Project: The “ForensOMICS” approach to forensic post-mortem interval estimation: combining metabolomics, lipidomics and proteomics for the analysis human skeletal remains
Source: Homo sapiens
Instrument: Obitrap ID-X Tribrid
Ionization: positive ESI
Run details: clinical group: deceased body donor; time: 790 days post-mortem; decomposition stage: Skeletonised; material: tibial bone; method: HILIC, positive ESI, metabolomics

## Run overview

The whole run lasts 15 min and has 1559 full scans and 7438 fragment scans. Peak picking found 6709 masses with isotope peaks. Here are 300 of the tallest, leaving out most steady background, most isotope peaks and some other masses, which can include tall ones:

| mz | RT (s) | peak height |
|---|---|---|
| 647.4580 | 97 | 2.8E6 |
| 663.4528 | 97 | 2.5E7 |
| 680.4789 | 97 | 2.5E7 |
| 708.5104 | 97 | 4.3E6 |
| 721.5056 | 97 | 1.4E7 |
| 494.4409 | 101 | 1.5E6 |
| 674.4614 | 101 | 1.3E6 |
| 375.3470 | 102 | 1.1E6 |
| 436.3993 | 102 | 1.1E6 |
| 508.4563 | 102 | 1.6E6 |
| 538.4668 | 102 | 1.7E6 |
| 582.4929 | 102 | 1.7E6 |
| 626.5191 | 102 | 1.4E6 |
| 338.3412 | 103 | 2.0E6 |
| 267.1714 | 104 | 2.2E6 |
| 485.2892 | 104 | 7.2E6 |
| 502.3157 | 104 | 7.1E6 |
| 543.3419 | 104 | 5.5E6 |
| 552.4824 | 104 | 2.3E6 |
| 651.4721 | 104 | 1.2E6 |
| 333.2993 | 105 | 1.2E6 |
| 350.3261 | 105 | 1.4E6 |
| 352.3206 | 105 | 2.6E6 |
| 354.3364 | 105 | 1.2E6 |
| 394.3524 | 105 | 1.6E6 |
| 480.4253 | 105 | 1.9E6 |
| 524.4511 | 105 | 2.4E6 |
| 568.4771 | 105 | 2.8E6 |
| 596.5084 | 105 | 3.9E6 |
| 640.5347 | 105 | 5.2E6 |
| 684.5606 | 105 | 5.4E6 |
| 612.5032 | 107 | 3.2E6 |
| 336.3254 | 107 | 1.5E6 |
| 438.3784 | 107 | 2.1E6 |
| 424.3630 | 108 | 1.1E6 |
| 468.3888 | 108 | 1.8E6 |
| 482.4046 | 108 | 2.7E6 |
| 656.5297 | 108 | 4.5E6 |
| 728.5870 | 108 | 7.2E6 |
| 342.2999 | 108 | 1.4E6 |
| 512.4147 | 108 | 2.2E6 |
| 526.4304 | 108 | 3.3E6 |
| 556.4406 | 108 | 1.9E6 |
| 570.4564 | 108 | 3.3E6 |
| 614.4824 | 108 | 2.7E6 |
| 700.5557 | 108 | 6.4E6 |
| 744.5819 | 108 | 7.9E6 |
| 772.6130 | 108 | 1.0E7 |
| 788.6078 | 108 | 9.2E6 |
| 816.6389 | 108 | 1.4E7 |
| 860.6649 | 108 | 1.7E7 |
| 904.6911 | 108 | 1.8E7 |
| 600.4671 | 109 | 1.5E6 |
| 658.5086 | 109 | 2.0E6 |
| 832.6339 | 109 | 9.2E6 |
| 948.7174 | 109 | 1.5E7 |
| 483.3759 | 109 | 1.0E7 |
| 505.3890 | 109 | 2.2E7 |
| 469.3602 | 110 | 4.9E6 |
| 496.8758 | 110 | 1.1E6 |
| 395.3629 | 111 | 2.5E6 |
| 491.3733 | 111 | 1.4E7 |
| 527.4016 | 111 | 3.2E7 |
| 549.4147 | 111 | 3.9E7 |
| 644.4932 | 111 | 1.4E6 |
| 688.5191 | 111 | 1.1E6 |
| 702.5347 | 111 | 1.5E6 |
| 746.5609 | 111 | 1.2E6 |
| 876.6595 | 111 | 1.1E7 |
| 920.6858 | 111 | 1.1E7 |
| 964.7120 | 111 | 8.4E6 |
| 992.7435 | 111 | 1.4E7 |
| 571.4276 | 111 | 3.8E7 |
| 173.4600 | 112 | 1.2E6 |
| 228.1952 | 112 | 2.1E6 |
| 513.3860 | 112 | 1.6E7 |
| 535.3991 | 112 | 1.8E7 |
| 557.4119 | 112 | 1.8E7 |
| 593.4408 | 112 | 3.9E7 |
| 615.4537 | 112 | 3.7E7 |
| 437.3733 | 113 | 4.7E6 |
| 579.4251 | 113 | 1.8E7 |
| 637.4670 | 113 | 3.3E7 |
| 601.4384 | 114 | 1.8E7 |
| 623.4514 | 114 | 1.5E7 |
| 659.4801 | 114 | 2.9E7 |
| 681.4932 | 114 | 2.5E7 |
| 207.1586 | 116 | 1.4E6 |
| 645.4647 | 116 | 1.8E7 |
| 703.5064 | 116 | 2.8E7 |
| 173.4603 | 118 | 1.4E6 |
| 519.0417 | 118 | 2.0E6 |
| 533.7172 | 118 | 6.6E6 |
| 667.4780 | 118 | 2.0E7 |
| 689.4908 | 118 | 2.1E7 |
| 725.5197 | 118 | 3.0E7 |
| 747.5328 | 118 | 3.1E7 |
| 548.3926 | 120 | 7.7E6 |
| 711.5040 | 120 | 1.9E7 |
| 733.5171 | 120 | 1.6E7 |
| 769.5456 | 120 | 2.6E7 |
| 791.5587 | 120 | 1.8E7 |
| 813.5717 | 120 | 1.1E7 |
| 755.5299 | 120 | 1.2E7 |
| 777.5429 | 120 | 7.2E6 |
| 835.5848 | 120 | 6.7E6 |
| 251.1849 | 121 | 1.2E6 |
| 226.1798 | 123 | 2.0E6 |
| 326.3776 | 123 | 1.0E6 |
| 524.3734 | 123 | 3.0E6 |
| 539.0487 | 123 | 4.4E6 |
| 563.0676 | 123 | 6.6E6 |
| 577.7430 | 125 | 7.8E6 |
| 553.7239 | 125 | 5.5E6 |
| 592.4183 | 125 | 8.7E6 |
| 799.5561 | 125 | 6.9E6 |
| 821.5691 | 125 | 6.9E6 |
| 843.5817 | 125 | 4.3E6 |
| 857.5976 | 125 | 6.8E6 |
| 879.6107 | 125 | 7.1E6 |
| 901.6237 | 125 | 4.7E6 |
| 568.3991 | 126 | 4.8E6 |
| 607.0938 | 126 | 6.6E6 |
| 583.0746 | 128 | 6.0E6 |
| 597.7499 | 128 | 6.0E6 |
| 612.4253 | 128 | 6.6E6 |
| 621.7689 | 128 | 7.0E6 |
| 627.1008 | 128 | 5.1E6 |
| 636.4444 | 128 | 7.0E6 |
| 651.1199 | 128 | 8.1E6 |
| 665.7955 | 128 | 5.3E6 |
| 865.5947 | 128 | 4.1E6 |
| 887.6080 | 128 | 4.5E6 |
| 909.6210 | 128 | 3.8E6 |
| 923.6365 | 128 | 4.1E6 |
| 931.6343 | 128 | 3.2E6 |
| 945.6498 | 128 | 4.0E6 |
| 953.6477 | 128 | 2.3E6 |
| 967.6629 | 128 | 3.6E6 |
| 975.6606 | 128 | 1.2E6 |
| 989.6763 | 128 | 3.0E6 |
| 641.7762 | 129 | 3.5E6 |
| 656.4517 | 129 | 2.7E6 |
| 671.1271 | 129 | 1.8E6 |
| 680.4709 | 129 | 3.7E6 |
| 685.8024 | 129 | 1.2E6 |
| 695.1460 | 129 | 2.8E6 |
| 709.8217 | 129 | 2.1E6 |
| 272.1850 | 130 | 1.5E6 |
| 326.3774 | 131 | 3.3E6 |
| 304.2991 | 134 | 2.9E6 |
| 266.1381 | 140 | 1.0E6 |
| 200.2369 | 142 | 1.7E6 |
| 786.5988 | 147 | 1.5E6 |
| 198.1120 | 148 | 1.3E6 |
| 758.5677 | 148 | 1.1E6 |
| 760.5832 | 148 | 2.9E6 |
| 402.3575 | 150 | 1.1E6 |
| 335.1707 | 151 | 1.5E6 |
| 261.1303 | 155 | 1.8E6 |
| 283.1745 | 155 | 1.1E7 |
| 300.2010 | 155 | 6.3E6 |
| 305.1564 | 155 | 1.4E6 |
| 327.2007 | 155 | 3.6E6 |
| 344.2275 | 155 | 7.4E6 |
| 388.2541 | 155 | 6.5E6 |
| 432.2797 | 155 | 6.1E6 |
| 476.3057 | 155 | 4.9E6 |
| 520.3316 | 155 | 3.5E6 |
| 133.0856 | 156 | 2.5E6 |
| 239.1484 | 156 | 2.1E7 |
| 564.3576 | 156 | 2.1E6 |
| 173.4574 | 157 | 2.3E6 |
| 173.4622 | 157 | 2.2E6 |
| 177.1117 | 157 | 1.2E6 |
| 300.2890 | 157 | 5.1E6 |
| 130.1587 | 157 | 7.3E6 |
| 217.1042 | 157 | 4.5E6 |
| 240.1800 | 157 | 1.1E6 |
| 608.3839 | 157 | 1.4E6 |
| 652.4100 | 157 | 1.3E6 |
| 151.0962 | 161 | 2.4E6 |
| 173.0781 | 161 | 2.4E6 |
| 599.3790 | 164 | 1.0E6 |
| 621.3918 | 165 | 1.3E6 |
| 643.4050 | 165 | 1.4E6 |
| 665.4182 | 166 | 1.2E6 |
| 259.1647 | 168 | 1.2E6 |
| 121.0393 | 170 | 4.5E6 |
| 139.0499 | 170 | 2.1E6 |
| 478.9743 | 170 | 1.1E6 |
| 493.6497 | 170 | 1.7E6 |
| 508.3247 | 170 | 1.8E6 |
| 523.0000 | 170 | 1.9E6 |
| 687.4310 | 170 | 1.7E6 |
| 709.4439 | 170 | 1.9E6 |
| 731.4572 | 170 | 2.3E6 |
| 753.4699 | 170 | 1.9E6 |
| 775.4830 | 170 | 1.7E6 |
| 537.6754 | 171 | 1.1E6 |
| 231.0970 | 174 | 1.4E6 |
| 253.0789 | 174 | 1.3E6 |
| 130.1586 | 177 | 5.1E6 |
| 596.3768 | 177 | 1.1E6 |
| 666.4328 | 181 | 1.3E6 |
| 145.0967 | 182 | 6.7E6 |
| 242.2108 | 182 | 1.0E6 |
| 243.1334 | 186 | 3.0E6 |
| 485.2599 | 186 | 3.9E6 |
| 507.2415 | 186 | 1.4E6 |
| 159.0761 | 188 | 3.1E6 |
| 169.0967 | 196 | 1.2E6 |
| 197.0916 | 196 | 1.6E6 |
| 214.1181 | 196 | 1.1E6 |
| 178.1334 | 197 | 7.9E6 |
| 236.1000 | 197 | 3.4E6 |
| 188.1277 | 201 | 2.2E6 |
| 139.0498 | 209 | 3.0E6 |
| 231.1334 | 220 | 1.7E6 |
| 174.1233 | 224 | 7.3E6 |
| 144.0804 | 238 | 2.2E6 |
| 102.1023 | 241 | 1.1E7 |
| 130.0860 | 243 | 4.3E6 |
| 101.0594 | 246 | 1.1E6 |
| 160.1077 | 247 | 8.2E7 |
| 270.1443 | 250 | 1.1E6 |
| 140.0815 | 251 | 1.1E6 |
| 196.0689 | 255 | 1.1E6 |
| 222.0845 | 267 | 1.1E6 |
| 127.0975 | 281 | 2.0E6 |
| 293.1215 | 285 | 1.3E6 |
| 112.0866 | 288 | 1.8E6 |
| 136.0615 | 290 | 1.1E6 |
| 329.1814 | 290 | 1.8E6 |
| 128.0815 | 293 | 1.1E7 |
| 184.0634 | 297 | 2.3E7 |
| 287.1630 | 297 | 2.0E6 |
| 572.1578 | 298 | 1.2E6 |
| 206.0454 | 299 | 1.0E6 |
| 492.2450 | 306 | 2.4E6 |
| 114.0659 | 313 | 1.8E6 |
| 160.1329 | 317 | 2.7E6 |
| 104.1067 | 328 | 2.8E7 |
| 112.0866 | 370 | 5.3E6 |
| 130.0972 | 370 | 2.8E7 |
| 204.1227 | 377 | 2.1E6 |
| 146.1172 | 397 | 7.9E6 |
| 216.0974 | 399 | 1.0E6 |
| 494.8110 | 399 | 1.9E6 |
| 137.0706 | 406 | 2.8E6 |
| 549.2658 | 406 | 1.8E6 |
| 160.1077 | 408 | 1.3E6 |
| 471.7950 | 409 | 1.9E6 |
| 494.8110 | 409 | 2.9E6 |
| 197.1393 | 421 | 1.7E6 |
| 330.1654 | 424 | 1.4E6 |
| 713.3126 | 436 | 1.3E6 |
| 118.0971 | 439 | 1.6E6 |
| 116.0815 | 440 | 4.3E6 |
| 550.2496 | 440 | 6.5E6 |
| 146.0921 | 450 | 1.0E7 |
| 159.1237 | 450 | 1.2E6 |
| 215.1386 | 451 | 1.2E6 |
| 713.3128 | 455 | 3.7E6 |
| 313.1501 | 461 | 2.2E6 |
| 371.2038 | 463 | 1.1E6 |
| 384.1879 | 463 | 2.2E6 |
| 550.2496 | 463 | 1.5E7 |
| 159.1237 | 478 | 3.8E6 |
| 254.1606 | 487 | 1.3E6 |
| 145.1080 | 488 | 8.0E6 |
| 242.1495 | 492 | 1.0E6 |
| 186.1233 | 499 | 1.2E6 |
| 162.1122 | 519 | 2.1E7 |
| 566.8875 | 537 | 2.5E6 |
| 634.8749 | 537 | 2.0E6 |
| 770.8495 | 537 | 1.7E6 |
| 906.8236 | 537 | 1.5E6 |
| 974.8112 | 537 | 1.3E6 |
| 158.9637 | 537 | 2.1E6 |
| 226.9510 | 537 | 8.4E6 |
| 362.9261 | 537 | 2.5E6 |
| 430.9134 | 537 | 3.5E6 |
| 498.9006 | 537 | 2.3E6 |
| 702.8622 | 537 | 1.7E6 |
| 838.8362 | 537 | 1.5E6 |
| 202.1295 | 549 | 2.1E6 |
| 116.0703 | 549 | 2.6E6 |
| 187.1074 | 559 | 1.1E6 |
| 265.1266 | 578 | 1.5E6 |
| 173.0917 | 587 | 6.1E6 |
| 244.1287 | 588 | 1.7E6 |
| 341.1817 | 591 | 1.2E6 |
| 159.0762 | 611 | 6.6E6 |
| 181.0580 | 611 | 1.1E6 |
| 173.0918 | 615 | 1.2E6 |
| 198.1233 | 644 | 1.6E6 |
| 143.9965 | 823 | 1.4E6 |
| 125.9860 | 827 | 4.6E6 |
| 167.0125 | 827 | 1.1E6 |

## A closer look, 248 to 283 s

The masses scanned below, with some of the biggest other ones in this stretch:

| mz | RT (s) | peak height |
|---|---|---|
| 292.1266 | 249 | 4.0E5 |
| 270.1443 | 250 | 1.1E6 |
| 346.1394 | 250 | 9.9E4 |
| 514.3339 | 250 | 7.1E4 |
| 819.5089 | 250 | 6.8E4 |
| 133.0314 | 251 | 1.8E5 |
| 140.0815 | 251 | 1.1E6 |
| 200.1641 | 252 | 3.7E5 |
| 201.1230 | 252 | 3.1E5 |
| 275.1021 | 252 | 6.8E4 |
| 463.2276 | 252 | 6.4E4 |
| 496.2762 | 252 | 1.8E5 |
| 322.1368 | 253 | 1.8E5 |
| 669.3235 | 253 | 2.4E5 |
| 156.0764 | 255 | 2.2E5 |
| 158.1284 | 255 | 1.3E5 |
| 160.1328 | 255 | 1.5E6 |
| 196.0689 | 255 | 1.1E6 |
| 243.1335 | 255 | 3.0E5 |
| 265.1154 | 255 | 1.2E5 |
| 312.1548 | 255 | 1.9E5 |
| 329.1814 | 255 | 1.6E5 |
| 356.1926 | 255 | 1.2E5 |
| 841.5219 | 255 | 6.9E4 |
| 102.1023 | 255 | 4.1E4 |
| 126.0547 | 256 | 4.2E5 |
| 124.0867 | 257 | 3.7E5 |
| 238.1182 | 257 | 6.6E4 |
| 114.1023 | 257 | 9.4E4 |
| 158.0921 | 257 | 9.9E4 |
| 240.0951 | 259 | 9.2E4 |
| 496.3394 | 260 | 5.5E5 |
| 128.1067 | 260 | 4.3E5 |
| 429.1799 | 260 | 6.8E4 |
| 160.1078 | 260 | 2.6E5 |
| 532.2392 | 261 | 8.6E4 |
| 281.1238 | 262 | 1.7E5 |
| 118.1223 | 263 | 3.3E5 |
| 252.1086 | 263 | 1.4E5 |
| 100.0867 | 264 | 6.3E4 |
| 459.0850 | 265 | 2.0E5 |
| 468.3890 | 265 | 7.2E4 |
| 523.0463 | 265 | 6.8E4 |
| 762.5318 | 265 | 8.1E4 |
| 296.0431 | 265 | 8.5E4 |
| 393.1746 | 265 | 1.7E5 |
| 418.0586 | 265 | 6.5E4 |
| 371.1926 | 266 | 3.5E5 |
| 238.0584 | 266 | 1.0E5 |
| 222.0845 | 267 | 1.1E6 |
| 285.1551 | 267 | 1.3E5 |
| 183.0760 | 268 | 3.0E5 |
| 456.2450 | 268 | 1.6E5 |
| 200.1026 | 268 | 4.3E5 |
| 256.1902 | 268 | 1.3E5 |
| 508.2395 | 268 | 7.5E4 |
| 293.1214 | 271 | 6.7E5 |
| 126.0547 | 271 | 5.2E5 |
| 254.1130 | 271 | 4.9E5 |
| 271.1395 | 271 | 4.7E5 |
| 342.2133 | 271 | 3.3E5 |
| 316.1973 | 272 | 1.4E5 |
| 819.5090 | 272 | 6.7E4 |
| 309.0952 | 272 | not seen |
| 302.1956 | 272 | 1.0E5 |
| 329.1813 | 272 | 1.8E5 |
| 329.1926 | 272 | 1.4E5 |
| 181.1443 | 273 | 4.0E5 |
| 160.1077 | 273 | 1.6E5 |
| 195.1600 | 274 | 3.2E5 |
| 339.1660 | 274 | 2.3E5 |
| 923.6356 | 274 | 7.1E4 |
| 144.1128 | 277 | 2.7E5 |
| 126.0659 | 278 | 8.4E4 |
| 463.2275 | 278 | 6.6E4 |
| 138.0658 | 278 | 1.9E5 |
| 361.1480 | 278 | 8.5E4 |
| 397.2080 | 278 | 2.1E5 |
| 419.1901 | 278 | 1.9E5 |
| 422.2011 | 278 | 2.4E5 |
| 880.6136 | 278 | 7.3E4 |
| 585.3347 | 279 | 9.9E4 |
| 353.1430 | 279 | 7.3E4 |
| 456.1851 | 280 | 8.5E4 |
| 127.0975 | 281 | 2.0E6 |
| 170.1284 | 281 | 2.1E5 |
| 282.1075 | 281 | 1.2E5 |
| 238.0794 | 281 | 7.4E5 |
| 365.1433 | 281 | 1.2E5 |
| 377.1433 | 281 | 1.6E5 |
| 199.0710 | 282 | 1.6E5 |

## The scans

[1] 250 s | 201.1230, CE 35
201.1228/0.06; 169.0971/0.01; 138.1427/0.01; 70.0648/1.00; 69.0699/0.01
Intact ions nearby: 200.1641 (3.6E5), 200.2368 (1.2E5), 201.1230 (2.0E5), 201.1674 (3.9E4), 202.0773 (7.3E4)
Tentative composition C9H17N2O3+. Confidence 0.89. Class: Carboxylic acids and derivatives.
Peaks: 70.0648 = C4H8N+ (loss of C5H9NO3); 201.1228 = precursor
Candidates for C9H16N2O3 [M+H]+, with the chance of each: ethyl 2-(pyrrolidine-2-carbonylamino)acetate, CCOC(=O)CNC(=O)C1CCCN1 (in silico): 0.10; COC(=O)C(C)NC(=O)C1CCCN1 (in silico): 0.03; something else: 0.87

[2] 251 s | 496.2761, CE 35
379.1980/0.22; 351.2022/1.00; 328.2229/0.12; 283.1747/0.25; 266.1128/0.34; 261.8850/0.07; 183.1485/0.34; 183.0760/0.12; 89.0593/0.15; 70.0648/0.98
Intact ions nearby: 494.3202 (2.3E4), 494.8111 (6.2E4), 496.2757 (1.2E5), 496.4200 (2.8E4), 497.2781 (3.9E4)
Likely formula C23H37N5O7 ([M+H]+, ion C23H38N5O7+). Confidence 0.91. Class: Polypeptides.
Peaks: 70.0648 = C4H8N+; 89.0593 = C4H9O2+; 183.0760 = C8H11N2O3+; 183.1485 = C10H19N2O+; 266.1128 = C12H16N3O4+; 351.2022 = C17H27N4O4+ (loss of C6H11NO3)
Candidates for C23H37N5O7 [M+H]+, with the chance of each: CCC(C)C(NC(=O)C1CCCN1C(=O)CNC(=O)C1CCC(=O)N1)C(=O)NC(C(=O)O)C(C)C (in silico): 0.08; CC(C)CC(NC(=O)C1CCCN1C(=O)CNC(=O)C1CCC(=O)N1)C(=O)NC(C(=O)O)C(C)C (in silico): 0.06; something else: 0.86

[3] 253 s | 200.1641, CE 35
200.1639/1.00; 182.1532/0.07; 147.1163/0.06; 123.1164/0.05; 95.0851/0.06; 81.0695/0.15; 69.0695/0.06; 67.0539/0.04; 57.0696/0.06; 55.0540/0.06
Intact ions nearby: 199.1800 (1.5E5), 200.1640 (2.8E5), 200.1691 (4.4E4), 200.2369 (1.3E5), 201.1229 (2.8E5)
Composition C11H22NO2+; not identified further. Confidence 0.99.
Peaks: 55.0540 = C4H7+ (loss of C7H15NO2); 57.0696 = C4H9+ (loss of C7H13NO2); 67.0539 = C5H7+ (loss of C6H15NO2); 69.0695 = C5H9+ (loss of C6H13NO2); 81.0695 = C6H9+ (loss of C5H13NO2); 95.0851 = C7H11+ (loss of C4H11NO2); 123.1164 = C9H15+ (loss of C2H7NO2); 147.1163 = C11H15+ (loss of 2 H2O + NH3); 182.1532 = C11H20NO+ (loss of H2O); 200.1639 = precursor

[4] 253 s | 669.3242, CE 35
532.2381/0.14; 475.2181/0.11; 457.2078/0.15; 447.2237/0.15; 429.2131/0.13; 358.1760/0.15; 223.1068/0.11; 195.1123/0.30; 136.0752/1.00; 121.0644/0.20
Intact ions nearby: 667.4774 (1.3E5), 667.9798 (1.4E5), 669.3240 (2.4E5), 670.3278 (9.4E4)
Tentative composition C33H45N6O9+. Confidence 0.61.
Peaks: 121.0644 = C8H9O+; 136.0752 = C8H10NO+; 195.1123 = C10H15N2O2+; 223.1068 = C11H15N2O3+; 358.1760 = C21H26O5+•; 532.2381 = C25H34N5O8+ (loss of C8H11NO)
Candidates for C33H44N6O9 [M+H]+, with the chance of each: CC(C)CC(NC(=O)C1CCC(=O)N1)C(=O)NC(CO)C(=O)NC(Cc1ccc(O)cc1)C(=O)NCC(=O)NCCc1ccc(O)cc1 (in silico): 0.15; something else: 0.85

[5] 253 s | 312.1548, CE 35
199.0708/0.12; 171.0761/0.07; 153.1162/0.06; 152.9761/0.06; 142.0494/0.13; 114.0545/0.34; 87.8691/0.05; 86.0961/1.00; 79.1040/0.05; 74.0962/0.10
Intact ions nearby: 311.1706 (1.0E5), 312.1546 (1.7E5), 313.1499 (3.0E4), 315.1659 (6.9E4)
Tentative composition C14H22N3O5+. Confidence 0.85.
Peaks: 74.0962 = C4H12N+; 86.0961 = C5H12N+; 114.0545 = C5H8NO2+ (loss of C9H14N2O3); 142.0494 = C6H8NO3+ (loss of C8H14N2O2); 171.0761 = C7H11N2O3+ (loss of C7H11NO2); 199.0708 = C8H11N2O4+ (loss of C6H11NO)

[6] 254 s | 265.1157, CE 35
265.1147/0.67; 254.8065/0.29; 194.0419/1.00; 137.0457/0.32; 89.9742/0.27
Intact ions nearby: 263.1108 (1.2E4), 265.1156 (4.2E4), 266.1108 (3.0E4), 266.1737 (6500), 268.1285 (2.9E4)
Composition C11H18N2NaO4+; not identified further. Confidence 0.98. Class: Carboxylic acids and derivatives. This ion alone may not settle the call.
Peaks: 137.0457 = C7H7NO2+•; 194.0419 = C7H9NNaO4+ (loss of C4H9N); 265.1147 = precursor

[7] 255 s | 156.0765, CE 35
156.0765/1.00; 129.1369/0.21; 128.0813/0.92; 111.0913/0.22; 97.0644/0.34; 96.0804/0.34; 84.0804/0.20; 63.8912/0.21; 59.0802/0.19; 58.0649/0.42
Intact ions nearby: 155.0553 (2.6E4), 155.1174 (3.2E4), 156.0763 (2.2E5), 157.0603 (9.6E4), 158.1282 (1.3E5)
Composition C6H10N3O2+; not identified further.

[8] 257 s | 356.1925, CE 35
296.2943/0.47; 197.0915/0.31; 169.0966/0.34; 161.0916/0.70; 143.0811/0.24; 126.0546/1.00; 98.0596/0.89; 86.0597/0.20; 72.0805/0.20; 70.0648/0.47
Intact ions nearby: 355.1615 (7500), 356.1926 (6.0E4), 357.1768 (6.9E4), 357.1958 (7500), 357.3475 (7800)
Tentative composition C15H26N5O5+. This ion alone may not settle the call. Confidence 0.71.
Peaks: 70.0648 = C4H8N+; 72.0805 = C4H10N+; 86.0597 = C4H8NO+; 98.0596 = C5H8NO+; 126.0546 = C6H8NO2+; 143.0811 = C6H11N2O2+; 161.0916 = C6H13N2O3+ (loss of C9H13N3O2); 169.0966 = C8H13N2O2+ (loss of C7H13N3O3); 197.0915 = C9H13N2O3+ (loss of C6H13N3O2)

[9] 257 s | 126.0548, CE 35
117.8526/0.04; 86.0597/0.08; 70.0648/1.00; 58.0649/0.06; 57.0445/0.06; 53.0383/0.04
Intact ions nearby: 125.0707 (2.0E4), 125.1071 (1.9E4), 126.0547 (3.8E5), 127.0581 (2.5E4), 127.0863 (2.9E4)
Composition C6H8NO2+; not identified further. Confidence 0.99.
Peaks: 70.0648 = C4H8N+ (loss of C2O2)

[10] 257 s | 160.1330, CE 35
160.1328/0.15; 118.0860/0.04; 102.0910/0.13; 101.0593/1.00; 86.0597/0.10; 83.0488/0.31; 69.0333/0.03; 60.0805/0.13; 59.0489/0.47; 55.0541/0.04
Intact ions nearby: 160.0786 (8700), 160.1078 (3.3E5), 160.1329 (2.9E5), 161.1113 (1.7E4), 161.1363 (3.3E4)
Composition C8H18NO2+; not identified further. Confidence 1.00.
Peaks: 55.0541 = C4H7+ (loss of C4H11NO2); 59.0489 = C3H7O+ (loss of C5H11NO); 60.0805 = C3H10N+ (loss of C5H8O2); 83.0488 = C5H7O+; 86.0597 = C4H8NO+ (loss of C4H10O); 101.0593 = C5H9O2+ (loss of C3H9N); 102.0910 = C5H12NO+ (loss of C3H6O); 160.1328 = precursor

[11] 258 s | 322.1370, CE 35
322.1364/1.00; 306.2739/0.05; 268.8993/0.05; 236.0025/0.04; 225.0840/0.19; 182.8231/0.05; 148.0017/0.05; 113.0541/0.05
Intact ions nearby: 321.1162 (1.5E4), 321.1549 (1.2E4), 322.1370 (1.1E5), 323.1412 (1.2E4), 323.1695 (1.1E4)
Tentative composition C13H21N3NaO5+. A better scan would help confirm this. Confidence 0.87.
Peaks: 225.0840 = C8H14N2NaO4+ (loss of C5H7NO); 322.1364 = precursor
Candidates for C13H21N3O5 [M+Na]+, with the chance of each: Pro-Pro-Ser, O=C(O)C(CO)NC(=O)C1CCCN1C(=O)C1CCCN1: 0.22; Pro-Ser-Pro, O=C(NC(CO)C(=O)N1CCCC1C(=O)O)C1CCCN1: 0.12; Ser-Pro-Pro, NC(CO)C(=O)N1CCCC1C(=O)N1CCCC1C(=O)O: 0.08; something else: 0.58

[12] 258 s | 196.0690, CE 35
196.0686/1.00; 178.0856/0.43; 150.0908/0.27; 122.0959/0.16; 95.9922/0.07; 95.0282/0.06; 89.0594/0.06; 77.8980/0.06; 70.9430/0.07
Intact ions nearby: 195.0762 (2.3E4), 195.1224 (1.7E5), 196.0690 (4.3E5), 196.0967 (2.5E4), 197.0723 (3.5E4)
Tentative composition C6H11N3NaO3+. This ion alone may not settle the call.

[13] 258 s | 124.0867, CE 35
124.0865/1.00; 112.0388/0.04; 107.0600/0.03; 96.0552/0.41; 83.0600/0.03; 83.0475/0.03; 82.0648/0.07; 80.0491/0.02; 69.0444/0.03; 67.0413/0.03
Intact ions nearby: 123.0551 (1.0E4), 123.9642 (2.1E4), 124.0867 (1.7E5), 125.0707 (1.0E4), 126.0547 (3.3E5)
Composition C6H10N3+; not identified further. Confidence 1.00.
Peaks: 69.0444 = C3H5N2+ (loss of C3H5N); 80.0491 = C5H6N+ (loss of CH4N2); 82.0648 = C5H8N+ (loss of CH2N2); 83.0600 = C4H7N2+ (loss of C2H3N); 96.0552 = C4H6N3+ (loss of C2H4); 107.0600 = C6H7N2+ (loss of NH3); 124.0865 = precursor

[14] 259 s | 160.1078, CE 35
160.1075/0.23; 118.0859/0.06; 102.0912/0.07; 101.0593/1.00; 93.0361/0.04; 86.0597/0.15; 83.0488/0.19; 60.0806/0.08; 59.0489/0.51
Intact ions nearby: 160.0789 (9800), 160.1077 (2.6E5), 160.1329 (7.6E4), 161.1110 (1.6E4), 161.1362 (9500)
Likely formula C6H13N3O2 ([M+H]+, ion C6H14N3O2+). Confidence 0.98. Class: Carboxylic acids and derivatives.
Peaks: 59.0489 = C3H7O+ (loss of C3H7N3O); 60.0806 = C3H10N+ (loss of C3H4N2O2); 83.0488 = C5H7O+ (loss of CH7N3O); 86.0597 = C4H8NO+ (loss of C2H6N2O); 101.0593 = C5H9O2+ (loss of CH5N3); 102.0912 = C5H12NO+ (loss of CH2N2O); 118.0859 = C5H12NO2+ (loss of CH2N2); 160.1075 = precursor
Candidates for C6H13N3O2 [M+H]+, with the chance of each: Guanidinobutyric acid methyl ester, COC(=O)CCCNC(=N)N: 0.48; something else: 0.52

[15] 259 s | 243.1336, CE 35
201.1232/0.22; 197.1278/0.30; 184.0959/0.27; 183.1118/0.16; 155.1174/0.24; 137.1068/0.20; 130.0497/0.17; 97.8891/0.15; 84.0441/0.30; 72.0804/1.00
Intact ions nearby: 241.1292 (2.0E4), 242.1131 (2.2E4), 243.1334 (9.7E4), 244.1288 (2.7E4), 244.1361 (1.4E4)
Likely formula C11H18N2O4 ([M+H]+, ion C11H19N2O4+). Confidence 0.72. Class: Carboxylic acids and derivatives.
Peaks: 72.0804 = C4H10N+ (loss of C7H9NO4); 84.0441 = C4H6NO+ (loss of C7H13NO3); 130.0497 = C5H8NO3+ (loss of C6H11NO); 137.1068 = C8H13N2+ (loss of C3H6O4); 155.1174 = C8H15N2O+ (loss of C3H4O3); 183.1118 = C9H15N2O2+ (loss of C2H4O2); 184.0959 = C9H14NO3+ (loss of C2H5NO); 197.1278 = C10H17N2O2+ (loss of CH2O2); 201.1232 = C9H17N2O3+ (loss of C2H2O)
Candidates for C11H18N2O4 [M+H]+, with the chance of each: CC(=O)NC(CCC(=O)N1CCCC1)C(=O)O (in silico): 0.15; something else: 0.85

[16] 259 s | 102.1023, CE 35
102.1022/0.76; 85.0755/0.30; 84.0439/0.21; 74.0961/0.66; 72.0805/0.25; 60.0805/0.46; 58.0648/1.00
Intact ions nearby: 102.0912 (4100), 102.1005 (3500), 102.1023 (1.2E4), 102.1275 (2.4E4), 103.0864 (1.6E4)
Likely formula C4H11N3 ([M+H]+, ion C4H12N3+). Confidence 0.95. Class: Organonitrogen compounds.
Peaks: 58.0648 = C3H8N+ (loss of CH4N2); 60.0805 = C3H10N+ (loss of CH2N2); 85.0755 = C4H9N2+ (loss of NH3); 102.1022 = precursor
Candidates for C4H11N3 [M+H]+, with the chance of each: 2-propylguanidine, CCCN=C(N)N: 0.08; N-amino-N'-propylmethanimidamide, CCCN=CNN: 0.04; something else: 0.88

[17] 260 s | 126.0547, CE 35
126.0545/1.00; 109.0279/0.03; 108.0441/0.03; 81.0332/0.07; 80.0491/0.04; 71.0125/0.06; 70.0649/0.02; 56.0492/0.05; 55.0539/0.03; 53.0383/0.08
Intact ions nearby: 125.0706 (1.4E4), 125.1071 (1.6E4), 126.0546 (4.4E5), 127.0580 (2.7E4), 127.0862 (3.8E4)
Composition C6H8NO2+; not identified further. Confidence 1.00.
Peaks: 53.0383 = C4H5+ (loss of C2H3NO2); 55.0539 = C4H7+ (loss of C2HNO2); 56.0492 = C3H6N+ (loss of C3H2O2); 70.0649 = C4H8N+ (loss of C2O2); 71.0125 = C3H3O2+ (loss of C3H5N); 80.0491 = C5H6N+ (loss of CH2O2); 81.0332 = C5H5O+ (loss of CH3NO); 108.0441 = C6H6NO+ (loss of H2O); 109.0279 = C6H5O2+ (loss of NH3); 126.0545 = precursor

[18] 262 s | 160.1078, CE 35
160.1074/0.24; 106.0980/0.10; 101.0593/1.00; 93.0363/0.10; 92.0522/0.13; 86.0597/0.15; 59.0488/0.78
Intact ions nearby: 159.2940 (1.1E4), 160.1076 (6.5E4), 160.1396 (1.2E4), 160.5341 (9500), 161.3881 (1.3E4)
Likely formula C6H13N3O2 ([M+H]+, ion C6H14N3O2+). Confidence 0.98. Class: Carboxylic acids and derivatives.
Peaks: 59.0488 = C3H7O+ (loss of C3H7N3O); 86.0597 = C4H8NO+ (loss of C2H6N2O); 101.0593 = C5H9O2+ (loss of CH5N3); 106.0980 = C3H12N3O+ (loss of C3H2O); 160.1074 = precursor
Candidates for C6H13N3O2 [M+H]+, with the chance of each: Guanidinobutyric acid methyl ester, COC(=O)CCCNC(=N)N: 0.49; something else: 0.51

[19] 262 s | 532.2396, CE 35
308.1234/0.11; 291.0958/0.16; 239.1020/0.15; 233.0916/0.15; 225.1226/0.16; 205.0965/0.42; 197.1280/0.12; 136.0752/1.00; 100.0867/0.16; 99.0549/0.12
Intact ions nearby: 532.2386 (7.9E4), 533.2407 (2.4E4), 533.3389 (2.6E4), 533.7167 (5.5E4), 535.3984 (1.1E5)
Likely formula C25H33N5O8 ([M+H]+, ion C25H34N5O8+). Confidence 0.95.
Peaks: 99.0549 = C4H7N2O+; 100.0867 = C4H10N3+; 136.0752 = C8H10NO+; 197.1280 = C10H17N2O2+; 205.0965 = C11H13N2O2+; 225.1226 = C11H17N2O3+; 233.0916 = C12H13N2O3+; 239.1020 = C11H15N2O4+; 291.0958 = C14H15N2O5+; 308.1234 = C14H18N3O5+
Candidates for C25H33N5O8 [M+H]+, with the chance of each: C=C(NC(=O)C(CC(C)C)NC(=O)C1CCC(=O)N1)C(=O)NC(Cc1ccc(O)cc1)C(=O)NCC(=O)O (in silico): 0.09; C=C(NC(=O)C(NC(=O)C1CCC(=O)N1)C(C)CC)C(=O)NC(Cc1ccc(O)cc1)C(=O)NCC(=O)O (in silico): 0.08; something else: 0.83

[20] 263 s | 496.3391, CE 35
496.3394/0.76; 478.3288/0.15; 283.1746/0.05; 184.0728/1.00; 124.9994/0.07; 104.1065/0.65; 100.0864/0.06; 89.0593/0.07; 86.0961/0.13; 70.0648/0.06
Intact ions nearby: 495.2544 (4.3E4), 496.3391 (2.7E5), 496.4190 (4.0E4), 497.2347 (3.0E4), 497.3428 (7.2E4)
lysophosphatidylcholine; LPC 16:0; C24H50NO7P; [M+H]+.
Peaks: 70.0648 = C4H8N+; 86.0961 = C5H12N+; 104.1065 = C5H14NO+; 124.9994 = C2H6O4P+; 184.0728 = C5H15NO4P+; 478.3288 = C24H49NO6P+ (loss of H2O); 496.3394 = precursor

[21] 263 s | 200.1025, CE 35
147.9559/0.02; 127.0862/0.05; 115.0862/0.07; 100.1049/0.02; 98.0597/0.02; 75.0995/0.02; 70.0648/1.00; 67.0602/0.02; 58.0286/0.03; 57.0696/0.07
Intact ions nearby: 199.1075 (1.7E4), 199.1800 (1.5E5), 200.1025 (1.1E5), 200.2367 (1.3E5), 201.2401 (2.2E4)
Likely formula C8H13N3O3 ([M+H]+, ion C8H14N3O3+). Confidence 0.96. Class: Carboxylic acids and derivatives.
Peaks: 57.0696 = C4H9+ (loss of C4H5N3O3); 70.0648 = C4H8N+ (loss of C4H6N2O3); 115.0862 = C5H11N2O+ (loss of C3H3NO2); 127.0862 = C6H11N2O+ (loss of C2H3NO2)
Candidates for C8H13N3O3 [M+H]+, with the chance of each: 1-(2-formamidoacetyl)pyrrolidine-2-carboxamide, NC(=O)C1CCCN1C(=O)CNC=O: 0.42; something else: 0.58

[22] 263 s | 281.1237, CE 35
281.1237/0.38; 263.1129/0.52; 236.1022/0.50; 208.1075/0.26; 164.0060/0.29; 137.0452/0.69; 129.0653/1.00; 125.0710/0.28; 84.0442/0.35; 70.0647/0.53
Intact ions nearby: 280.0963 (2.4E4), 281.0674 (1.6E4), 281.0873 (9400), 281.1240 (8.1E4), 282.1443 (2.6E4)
Tentative composition C12H17N4O4+. Confidence 0.71.
Peaks: 70.0647 = C4H8N+; 84.0442 = C4H6NO+ (loss of C8H11N3O3); 125.0710 = C6H9N2O+ (loss of C6H8N2O3); 129.0653 = C5H9N2O2+ (loss of C7H8N2O2); 137.0452 = C5H5N4O+ (loss of C7H12O3); 208.1075 = C10H14N3O2+ (loss of C2H3NO2); 236.1022 = C11H14N3O3+ (loss of CH3NO); 263.1129 = C12H15N4O3+ (loss of H2O); 281.1237 = precursor

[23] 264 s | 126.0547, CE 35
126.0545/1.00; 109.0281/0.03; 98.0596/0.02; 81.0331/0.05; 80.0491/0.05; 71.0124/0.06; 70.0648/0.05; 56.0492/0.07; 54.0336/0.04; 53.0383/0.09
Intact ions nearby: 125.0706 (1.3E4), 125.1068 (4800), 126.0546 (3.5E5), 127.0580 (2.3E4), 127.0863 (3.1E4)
Composition C6H8NO2+; not identified further. Confidence 1.00.
Peaks: 53.0383 = C4H5+ (loss of C2H3NO2); 54.0336 = C3H4N+ (loss of C3H4O2); 56.0492 = C3H6N+ (loss of C3H2O2); 70.0648 = C4H8N+ (loss of C2O2); 71.0124 = C3H3O2+ (loss of C3H5N); 80.0491 = C5H6N+ (loss of CH2O2); 81.0331 = C5H5O+ (loss of CH3NO); 98.0596 = C5H8NO+ (loss of CO); 109.0281 = C6H5O2+ (loss of NH3); 126.0545 = precursor

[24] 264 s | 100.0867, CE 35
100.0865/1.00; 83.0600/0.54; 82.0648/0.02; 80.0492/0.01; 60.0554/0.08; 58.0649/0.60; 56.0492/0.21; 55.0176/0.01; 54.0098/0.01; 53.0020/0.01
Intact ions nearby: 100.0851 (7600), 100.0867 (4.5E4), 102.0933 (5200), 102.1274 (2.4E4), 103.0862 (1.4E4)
Composition C4H10N3+; not identified further. Confidence 1.00.
Peaks: 56.0492 = C3H6N+ (loss of CH4N2); 58.0649 = C3H8N+ (loss of CH2N2); 83.0600 = C4H7N2+ (loss of NH3); 100.0865 = precursor

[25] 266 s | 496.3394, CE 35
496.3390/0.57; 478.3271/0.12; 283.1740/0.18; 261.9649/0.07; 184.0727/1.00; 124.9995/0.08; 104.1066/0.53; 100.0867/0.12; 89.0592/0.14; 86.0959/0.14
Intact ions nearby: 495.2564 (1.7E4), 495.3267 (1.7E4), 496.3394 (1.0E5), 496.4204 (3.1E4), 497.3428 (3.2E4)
Level 3: LPC 16:0 | C24H50NO7P | [M+H]+.
Peaks: 86.0959 = C5H12N+; 104.1066 = C5H14NO+; 124.9995 = C2H6O4P+; 184.0727 = C5H15NO4P+; 478.3271 = C24H49NO6P+ (loss of H2O); 496.3390 = precursor

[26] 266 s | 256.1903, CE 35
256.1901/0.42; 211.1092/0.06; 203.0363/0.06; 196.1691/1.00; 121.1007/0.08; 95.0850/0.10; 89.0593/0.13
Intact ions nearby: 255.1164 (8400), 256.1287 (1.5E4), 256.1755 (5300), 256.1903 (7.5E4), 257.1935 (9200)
Composition C14H26NO3+; not identified further. Confidence 0.99.
Peaks: 95.0850 = C7H11+ (loss of C7H15NO3); 121.1007 = C9H13+ (loss of C5H13NO3); 196.1691 = C12H22NO+ (loss of C2H4O2); 256.1901 = precursor

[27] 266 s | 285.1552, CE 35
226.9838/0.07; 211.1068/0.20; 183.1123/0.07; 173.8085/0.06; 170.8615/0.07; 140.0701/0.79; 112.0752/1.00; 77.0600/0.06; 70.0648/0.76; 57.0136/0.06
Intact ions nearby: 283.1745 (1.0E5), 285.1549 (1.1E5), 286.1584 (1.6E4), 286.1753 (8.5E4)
Likely formula C12H20N4O4 ([M+H]+, ion C12H21N4O4+). Confidence 0.99.
Peaks: 70.0648 = C4H8N+; 77.0600 = C3H9O2+; 112.0752 = C6H10NO+ (loss of C6H11N3O3); 140.0701 = C7H10NO2+ (loss of C5H11N3O2); 183.1123 = C9H15N2O2+ (loss of C3H6N2O2); 211.1068 = C10H15N2O3+ (loss of C2H6N2O)
Candidates for C12H20N4O4 [M+H]+, with the chance of each: CC(=O)N1CCCC1C(=O)NC(C)C(=O)NCC(N)=O (in silico): 0.23; something else: 0.77

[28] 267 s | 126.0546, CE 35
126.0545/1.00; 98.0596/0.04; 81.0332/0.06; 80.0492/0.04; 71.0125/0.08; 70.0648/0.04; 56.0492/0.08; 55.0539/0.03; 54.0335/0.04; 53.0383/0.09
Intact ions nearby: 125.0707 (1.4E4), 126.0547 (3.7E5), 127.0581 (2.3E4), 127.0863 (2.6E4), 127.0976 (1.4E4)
Composition C6H8NO2+; not identified further. Confidence 1.00.
Peaks: 53.0383 = C4H5+ (loss of C2H3NO2); 54.0335 = C3H4N+ (loss of C3H4O2); 55.0539 = C4H7+ (loss of C2HNO2); 56.0492 = C3H6N+ (loss of C3H2O2); 70.0648 = C4H8N+ (loss of C2O2); 71.0125 = C3H3O2+ (loss of C3H5N); 80.0492 = C5H6N+ (loss of CH2O2); 81.0332 = C5H5O+ (loss of CH3NO); 98.0596 = C5H8NO+ (loss of CO); 126.0545 = precursor

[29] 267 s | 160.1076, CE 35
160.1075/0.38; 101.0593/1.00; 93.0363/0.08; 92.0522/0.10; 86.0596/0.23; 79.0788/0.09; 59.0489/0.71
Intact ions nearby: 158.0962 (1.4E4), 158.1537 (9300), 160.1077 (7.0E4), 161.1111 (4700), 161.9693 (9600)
Likely formula C6H13N3O2 ([M+H]+, ion C6H14N3O2+). Confidence 0.98. Class: Carboxylic acids and derivatives.
Peaks: 59.0489 = C3H7O+ (loss of C3H7N3O); 86.0596 = C4H8NO+ (loss of C2H6N2O); 101.0593 = C5H9O2+ (loss of CH5N3); 160.1075 = precursor
Candidates for C6H13N3O2 [M+H]+, with the chance of each: Guanidinobutyric acid methyl ester, COC(=O)CCCNC(=N)N: 0.49; something else: 0.51

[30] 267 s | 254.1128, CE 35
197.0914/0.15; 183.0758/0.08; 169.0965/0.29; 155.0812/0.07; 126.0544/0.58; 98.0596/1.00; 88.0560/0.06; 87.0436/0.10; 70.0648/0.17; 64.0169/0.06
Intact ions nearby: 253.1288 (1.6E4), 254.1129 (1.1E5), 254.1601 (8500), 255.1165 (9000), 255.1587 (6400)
Composition C11H16N3O4+; not identified further. Confidence 0.99. Class: Carboxylic acids and derivatives.
Peaks: 70.0648 = C4H8N+ (loss of C7H8N2O4); 87.0436 = C4H7O2+ (loss of C7H9N3O2); 98.0596 = C5H8NO+ (loss of C6H8N2O3); 126.0544 = C6H8NO2+ (loss of C5H8N2O2); 155.0812 = C7H11N2O2+ (loss of C4H5NO2); 169.0965 = C8H13N2O2+ (loss of C3H3NO2); 183.0758 = C8H11N2O3+ (loss of C3H5NO); 197.0914 = C9H13N2O3+ (loss of C2H3NO)

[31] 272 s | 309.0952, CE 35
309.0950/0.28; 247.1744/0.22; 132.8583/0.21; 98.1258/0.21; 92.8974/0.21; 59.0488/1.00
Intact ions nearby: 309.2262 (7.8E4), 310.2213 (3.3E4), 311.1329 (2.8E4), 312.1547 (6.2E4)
Tentative composition C15H17O7+. May be an in-source fragment. Confidence 0.75.
Peaks: 59.0488 = C3H7O+; 309.0950 = precursor

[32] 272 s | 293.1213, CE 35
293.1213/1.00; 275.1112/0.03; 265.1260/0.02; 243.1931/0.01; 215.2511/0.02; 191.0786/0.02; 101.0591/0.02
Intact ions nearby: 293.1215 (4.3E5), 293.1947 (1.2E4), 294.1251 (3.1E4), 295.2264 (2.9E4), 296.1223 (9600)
Likely formula C11H18N4O4 ([M+Na]+, ion C11H18N4NaO4+). Confidence 0.71.
Peaks: 101.0591 = C5H9O2+ (loss of C6H9N4NaO2); 191.0786 = C8H12N2NaO2+ (loss of C3H6N2O2); 265.1260 = C10H18N4NaO3+ (loss of CO); 275.1112 = C11H16N4NaO3+ (loss of H2O); 293.1213 = precursor
Candidates for C11H18N4O4 [M+Na]+, with the chance of each: CC(NC(=O)C1CCCN1C=O)C(=O)NCC(N)=O (in silico): 0.12; something else: 0.88

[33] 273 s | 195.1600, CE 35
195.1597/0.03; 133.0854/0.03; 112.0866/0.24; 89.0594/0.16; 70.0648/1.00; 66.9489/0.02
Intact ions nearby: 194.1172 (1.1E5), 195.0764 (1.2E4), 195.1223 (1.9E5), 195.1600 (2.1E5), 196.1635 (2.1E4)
Tentative composition C10H19N4+. Confidence 0.78. The spectrum may be mixed.
Peaks: 70.0648 = C4H8N+ (loss of C6H11N3); 112.0866 = C5H10N3+ (loss of C5H9N); 195.1597 = precursor

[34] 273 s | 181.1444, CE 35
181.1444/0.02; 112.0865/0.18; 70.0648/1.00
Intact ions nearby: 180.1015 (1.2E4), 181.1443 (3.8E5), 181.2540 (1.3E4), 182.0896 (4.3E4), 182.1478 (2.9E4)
Composition C9H17N4+; not identified further. Confidence 0.99.
Peaks: 70.0648 = C4H8N+ (loss of C5H9N3); 112.0865 = C5H10N3+ (loss of C4H7N); 181.1444 = precursor

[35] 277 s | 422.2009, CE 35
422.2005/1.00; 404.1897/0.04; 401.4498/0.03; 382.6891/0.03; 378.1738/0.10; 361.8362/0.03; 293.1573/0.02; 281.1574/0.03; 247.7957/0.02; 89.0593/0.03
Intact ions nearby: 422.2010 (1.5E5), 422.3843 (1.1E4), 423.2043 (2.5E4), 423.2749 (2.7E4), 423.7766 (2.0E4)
Precursor loses H2O to 404.1897, C5H7NO3 to 293.1573.

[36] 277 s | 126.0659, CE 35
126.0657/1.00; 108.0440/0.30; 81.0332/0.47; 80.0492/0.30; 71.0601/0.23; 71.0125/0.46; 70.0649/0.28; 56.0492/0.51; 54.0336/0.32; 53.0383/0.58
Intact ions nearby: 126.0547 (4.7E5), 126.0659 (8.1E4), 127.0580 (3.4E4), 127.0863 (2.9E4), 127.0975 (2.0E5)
Likely formula C5H7N3O ([M+H]+, ion C5H8N3O+). Confidence 0.98.
Peaks: 53.0383 = C4H5+ (loss of CH3N3O); 54.0336 = C3H4N+ (loss of C2H4N2O); 56.0492 = C3H6N+ (loss of C2H2N2O); 70.0649 = C4H8N+ (loss of CN2O); 71.0601 = C3H7N2+ (loss of C2HNO); 126.0657 = precursor

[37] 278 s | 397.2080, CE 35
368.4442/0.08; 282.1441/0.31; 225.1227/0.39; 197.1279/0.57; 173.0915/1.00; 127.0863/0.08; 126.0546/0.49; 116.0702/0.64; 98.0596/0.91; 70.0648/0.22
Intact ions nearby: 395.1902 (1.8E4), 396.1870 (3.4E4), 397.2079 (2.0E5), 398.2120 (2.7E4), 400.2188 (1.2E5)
Likely formula C18H28N4O6 ([M+H]+, ion C18H29N4O6+). Confidence 0.95.
Peaks: 70.0648 = C4H8N+; 98.0596 = C5H8NO+; 116.0702 = C5H10NO2+; 126.0546 = C6H8NO2+; 127.0863 = C6H11N2O+; 173.0915 = C7H13N2O3+; 197.1279 = C10H17N2O2+; 225.1227 = C11H17N2O3+ (loss of C7H12N2O3); 282.1441 = C13H20N3O4+ (loss of C5H9NO2)
Candidates for C18H28N4O6 [M+H]+, with the chance of each: CC(C)C(NC(=O)C1CCCN1C=O)C(=O)NCC(=O)N1CCCC1C(=O)O (in silico): 0.20; something else: 0.80

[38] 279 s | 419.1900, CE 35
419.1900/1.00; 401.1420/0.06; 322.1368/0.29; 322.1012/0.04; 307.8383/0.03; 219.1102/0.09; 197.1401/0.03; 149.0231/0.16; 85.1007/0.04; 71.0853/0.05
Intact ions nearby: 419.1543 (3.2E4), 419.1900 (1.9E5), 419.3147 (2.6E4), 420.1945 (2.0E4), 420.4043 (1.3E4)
Appears at about the same time as scan 37, and the two masses fit one molecule, C18H28N4O6, as [M+H]+ there and [M+Na]+ here. So this ion is probably C18H28N4NaO6+.
Peaks: 71.0853 = C5H11+; 85.1007 = C6H13+; 149.0231 = C8H5O3+; 219.1102 = C10H16N2NaO2+; 322.1012 = C14H16N3O6+; 322.1368 = C13H21N3NaO5+ (loss of C5H7NO); 419.1900 = precursor

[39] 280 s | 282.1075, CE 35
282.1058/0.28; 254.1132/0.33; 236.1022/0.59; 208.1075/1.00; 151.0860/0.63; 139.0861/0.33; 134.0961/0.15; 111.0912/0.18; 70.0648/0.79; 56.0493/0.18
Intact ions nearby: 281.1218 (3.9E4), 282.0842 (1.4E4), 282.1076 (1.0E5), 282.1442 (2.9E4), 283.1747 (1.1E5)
Likely formula C12H15N3O5 ([M+H]+, ion C12H16N3O5+). Confidence 0.72. Class: Carboxylic acids and derivatives.
Peaks: 56.0493 = C3H6N+; 70.0648 = C4H8N+; 111.0912 = C6H11N2+ (loss of C6H5NO5); 134.0961 = C9H12N+ (loss of C3H4N2O5); 139.0861 = C7H11N2O+ (loss of C5H5NO4); 151.0860 = C8H11N2O+ (loss of C4H5NO4); 208.1075 = C10H14N3O2+ (loss of C2H2O3); 236.1022 = C11H14N3O3+ (loss of CH2O2); 254.1132 = C11H16N3O4+ (loss of CO); 282.1058 = precursor

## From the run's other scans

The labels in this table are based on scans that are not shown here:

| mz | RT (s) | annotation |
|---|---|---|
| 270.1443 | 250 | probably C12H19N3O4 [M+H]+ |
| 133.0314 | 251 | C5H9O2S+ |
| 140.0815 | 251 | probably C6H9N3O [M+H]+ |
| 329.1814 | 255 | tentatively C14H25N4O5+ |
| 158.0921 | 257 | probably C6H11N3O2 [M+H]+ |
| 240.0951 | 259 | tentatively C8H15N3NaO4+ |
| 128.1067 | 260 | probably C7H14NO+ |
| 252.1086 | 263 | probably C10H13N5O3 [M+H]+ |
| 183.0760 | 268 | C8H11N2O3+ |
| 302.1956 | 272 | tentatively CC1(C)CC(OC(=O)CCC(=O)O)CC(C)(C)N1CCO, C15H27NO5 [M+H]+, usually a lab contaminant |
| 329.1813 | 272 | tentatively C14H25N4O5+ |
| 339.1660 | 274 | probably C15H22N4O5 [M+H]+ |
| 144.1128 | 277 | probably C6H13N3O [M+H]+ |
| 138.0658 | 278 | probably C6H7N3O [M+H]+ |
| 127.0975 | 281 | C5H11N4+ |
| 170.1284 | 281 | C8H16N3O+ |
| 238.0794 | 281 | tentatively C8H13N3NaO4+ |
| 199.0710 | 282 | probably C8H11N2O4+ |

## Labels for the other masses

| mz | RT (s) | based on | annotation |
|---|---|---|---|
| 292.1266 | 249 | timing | probably [M+Na]+ of the molecule that gives 270.1443 (C12H19N3O4) |
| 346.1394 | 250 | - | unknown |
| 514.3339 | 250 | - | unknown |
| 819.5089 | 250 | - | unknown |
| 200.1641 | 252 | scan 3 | C11H22NO2+ |
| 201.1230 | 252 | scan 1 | tentatively C9H17N2O3+ |
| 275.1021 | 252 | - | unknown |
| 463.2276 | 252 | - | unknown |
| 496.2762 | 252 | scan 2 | probably C23H37N5O7 [M+H]+ |
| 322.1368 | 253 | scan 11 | tentatively C13H21N3NaO5+ |
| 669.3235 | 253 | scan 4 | tentatively C33H45N6O9+ |
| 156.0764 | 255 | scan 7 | probably C6H10N3O2+ |
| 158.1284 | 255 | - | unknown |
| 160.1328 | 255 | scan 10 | C8H18NO2+ |
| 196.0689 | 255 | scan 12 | tentatively C6H11N3NaO3+ |
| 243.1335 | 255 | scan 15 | probably C11H18N2O4 [M+H]+ |
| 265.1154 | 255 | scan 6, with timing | probably [M+Na]+ of the molecule that gives 243.1335 (C11H18N2O4) |
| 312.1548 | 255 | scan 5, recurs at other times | tentatively C14H22N3O5+ (perhaps background, or a peak's tail) |
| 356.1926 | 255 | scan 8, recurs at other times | tentatively C15H26N5O5+ (perhaps background, or a peak's tail) |
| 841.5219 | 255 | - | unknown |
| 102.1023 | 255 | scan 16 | probably C4H11N3 [M+H]+ |
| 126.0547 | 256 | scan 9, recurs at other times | C6H8NO2+ (perhaps background, or a peak's tail) |
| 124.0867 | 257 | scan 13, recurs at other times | C6H10N3+ (perhaps background, or a peak's tail) |
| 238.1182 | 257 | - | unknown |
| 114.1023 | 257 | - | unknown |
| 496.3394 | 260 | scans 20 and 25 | LPC 16:0, C24H50NO7P [M+H]+ |
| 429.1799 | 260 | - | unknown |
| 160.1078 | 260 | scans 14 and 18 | probably C6H13N3O2 [M+H]+ |
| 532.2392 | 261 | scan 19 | probably C25H33N5O8 [M+H]+ |
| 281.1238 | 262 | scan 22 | tentatively C12H17N4O4+ |
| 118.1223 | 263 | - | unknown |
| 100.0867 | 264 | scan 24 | C4H10N3+ |
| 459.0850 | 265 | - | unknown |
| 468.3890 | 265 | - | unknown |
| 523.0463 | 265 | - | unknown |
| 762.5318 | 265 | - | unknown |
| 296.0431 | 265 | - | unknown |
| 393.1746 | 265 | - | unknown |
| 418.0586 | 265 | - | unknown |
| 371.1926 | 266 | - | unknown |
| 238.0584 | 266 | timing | probably [M+K]+ of the molecule that gives 200.1026 (C8H13N3O3) |
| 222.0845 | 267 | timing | probably [M+Na]+ of the molecule that gives 200.1026 (C8H13N3O3) |
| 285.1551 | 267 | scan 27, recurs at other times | probably C12H20N4O4 [M+H]+ (perhaps background, or a peak's tail) |
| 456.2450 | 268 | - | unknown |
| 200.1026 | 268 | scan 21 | probably C8H13N3O3 [M+H]+ |
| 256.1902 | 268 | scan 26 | C14H26NO3+ |
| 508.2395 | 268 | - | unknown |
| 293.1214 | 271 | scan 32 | probably C11H18N4O4 [M+Na]+ |
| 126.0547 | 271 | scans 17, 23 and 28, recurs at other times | C6H8NO2+ (perhaps background, or a peak's tail) |
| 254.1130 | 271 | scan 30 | C11H16N3O4+ |
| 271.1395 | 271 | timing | probably [M+H]+ of the molecule that gives 293.1214 (C11H18N4O4) |
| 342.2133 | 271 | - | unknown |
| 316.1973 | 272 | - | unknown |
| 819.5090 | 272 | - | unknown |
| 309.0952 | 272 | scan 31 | tentatively C15H17O7+ (not in the survey scan, so doubtful) |
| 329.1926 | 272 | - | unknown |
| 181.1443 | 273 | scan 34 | C9H17N4+ |
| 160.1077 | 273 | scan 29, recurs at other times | probably C6H13N3O2 [M+H]+ (perhaps background, or a peak's tail) |
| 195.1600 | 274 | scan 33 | tentatively C10H19N4+ (the spectrum may be mixed) |
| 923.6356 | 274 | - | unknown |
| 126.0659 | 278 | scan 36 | probably C5H7N3O [M+H]+ |
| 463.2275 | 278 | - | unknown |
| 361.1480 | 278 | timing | probably [M+Na]+ of the molecule that gives 339.1660 (C15H22N4O5) |
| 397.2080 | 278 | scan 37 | probably C18H28N4O6 [M+H]+ |
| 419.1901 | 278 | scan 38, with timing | probably [M+Na]+ of the molecule that gives 397.2080 (C18H28N4O6) |
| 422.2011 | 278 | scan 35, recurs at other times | unknown (perhaps background, or a peak's tail) |
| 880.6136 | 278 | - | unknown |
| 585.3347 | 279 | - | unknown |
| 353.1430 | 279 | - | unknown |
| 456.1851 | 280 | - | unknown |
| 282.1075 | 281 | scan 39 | probably C12H15N3O5 [M+H]+ |
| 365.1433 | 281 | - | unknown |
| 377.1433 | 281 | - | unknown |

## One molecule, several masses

- At 250 s, 2 masses probably come from one molecule, C12H19N3O4: 270.1443 [M+H]+ and 292.1266 [M+Na]+.
- At 255 s, 2 masses probably come from one molecule, C11H18N2O4: 243.1335 [M+H]+ and 265.1154 [M+Na]+.
- At 268 s, 3 masses probably come from one molecule, C8H13N3O3: 200.1026 [M+H]+, 222.0845 [M+Na]+ and 238.0584 [M+K]+.
- At 271 s, 2 masses probably come from one molecule, C11H18N4O4: 293.1214 [M+Na]+ and 271.1395 [M+H]+.
- At 274 s, 2 masses probably come from one molecule, C15H22N4O5: 339.1660 [M+H]+ and 361.1480 [M+Na]+.
- At 278 s, 2 masses probably come from one molecule, C18H28N4O6: 397.2080 [M+H]+ and 419.1901 [M+Na]+.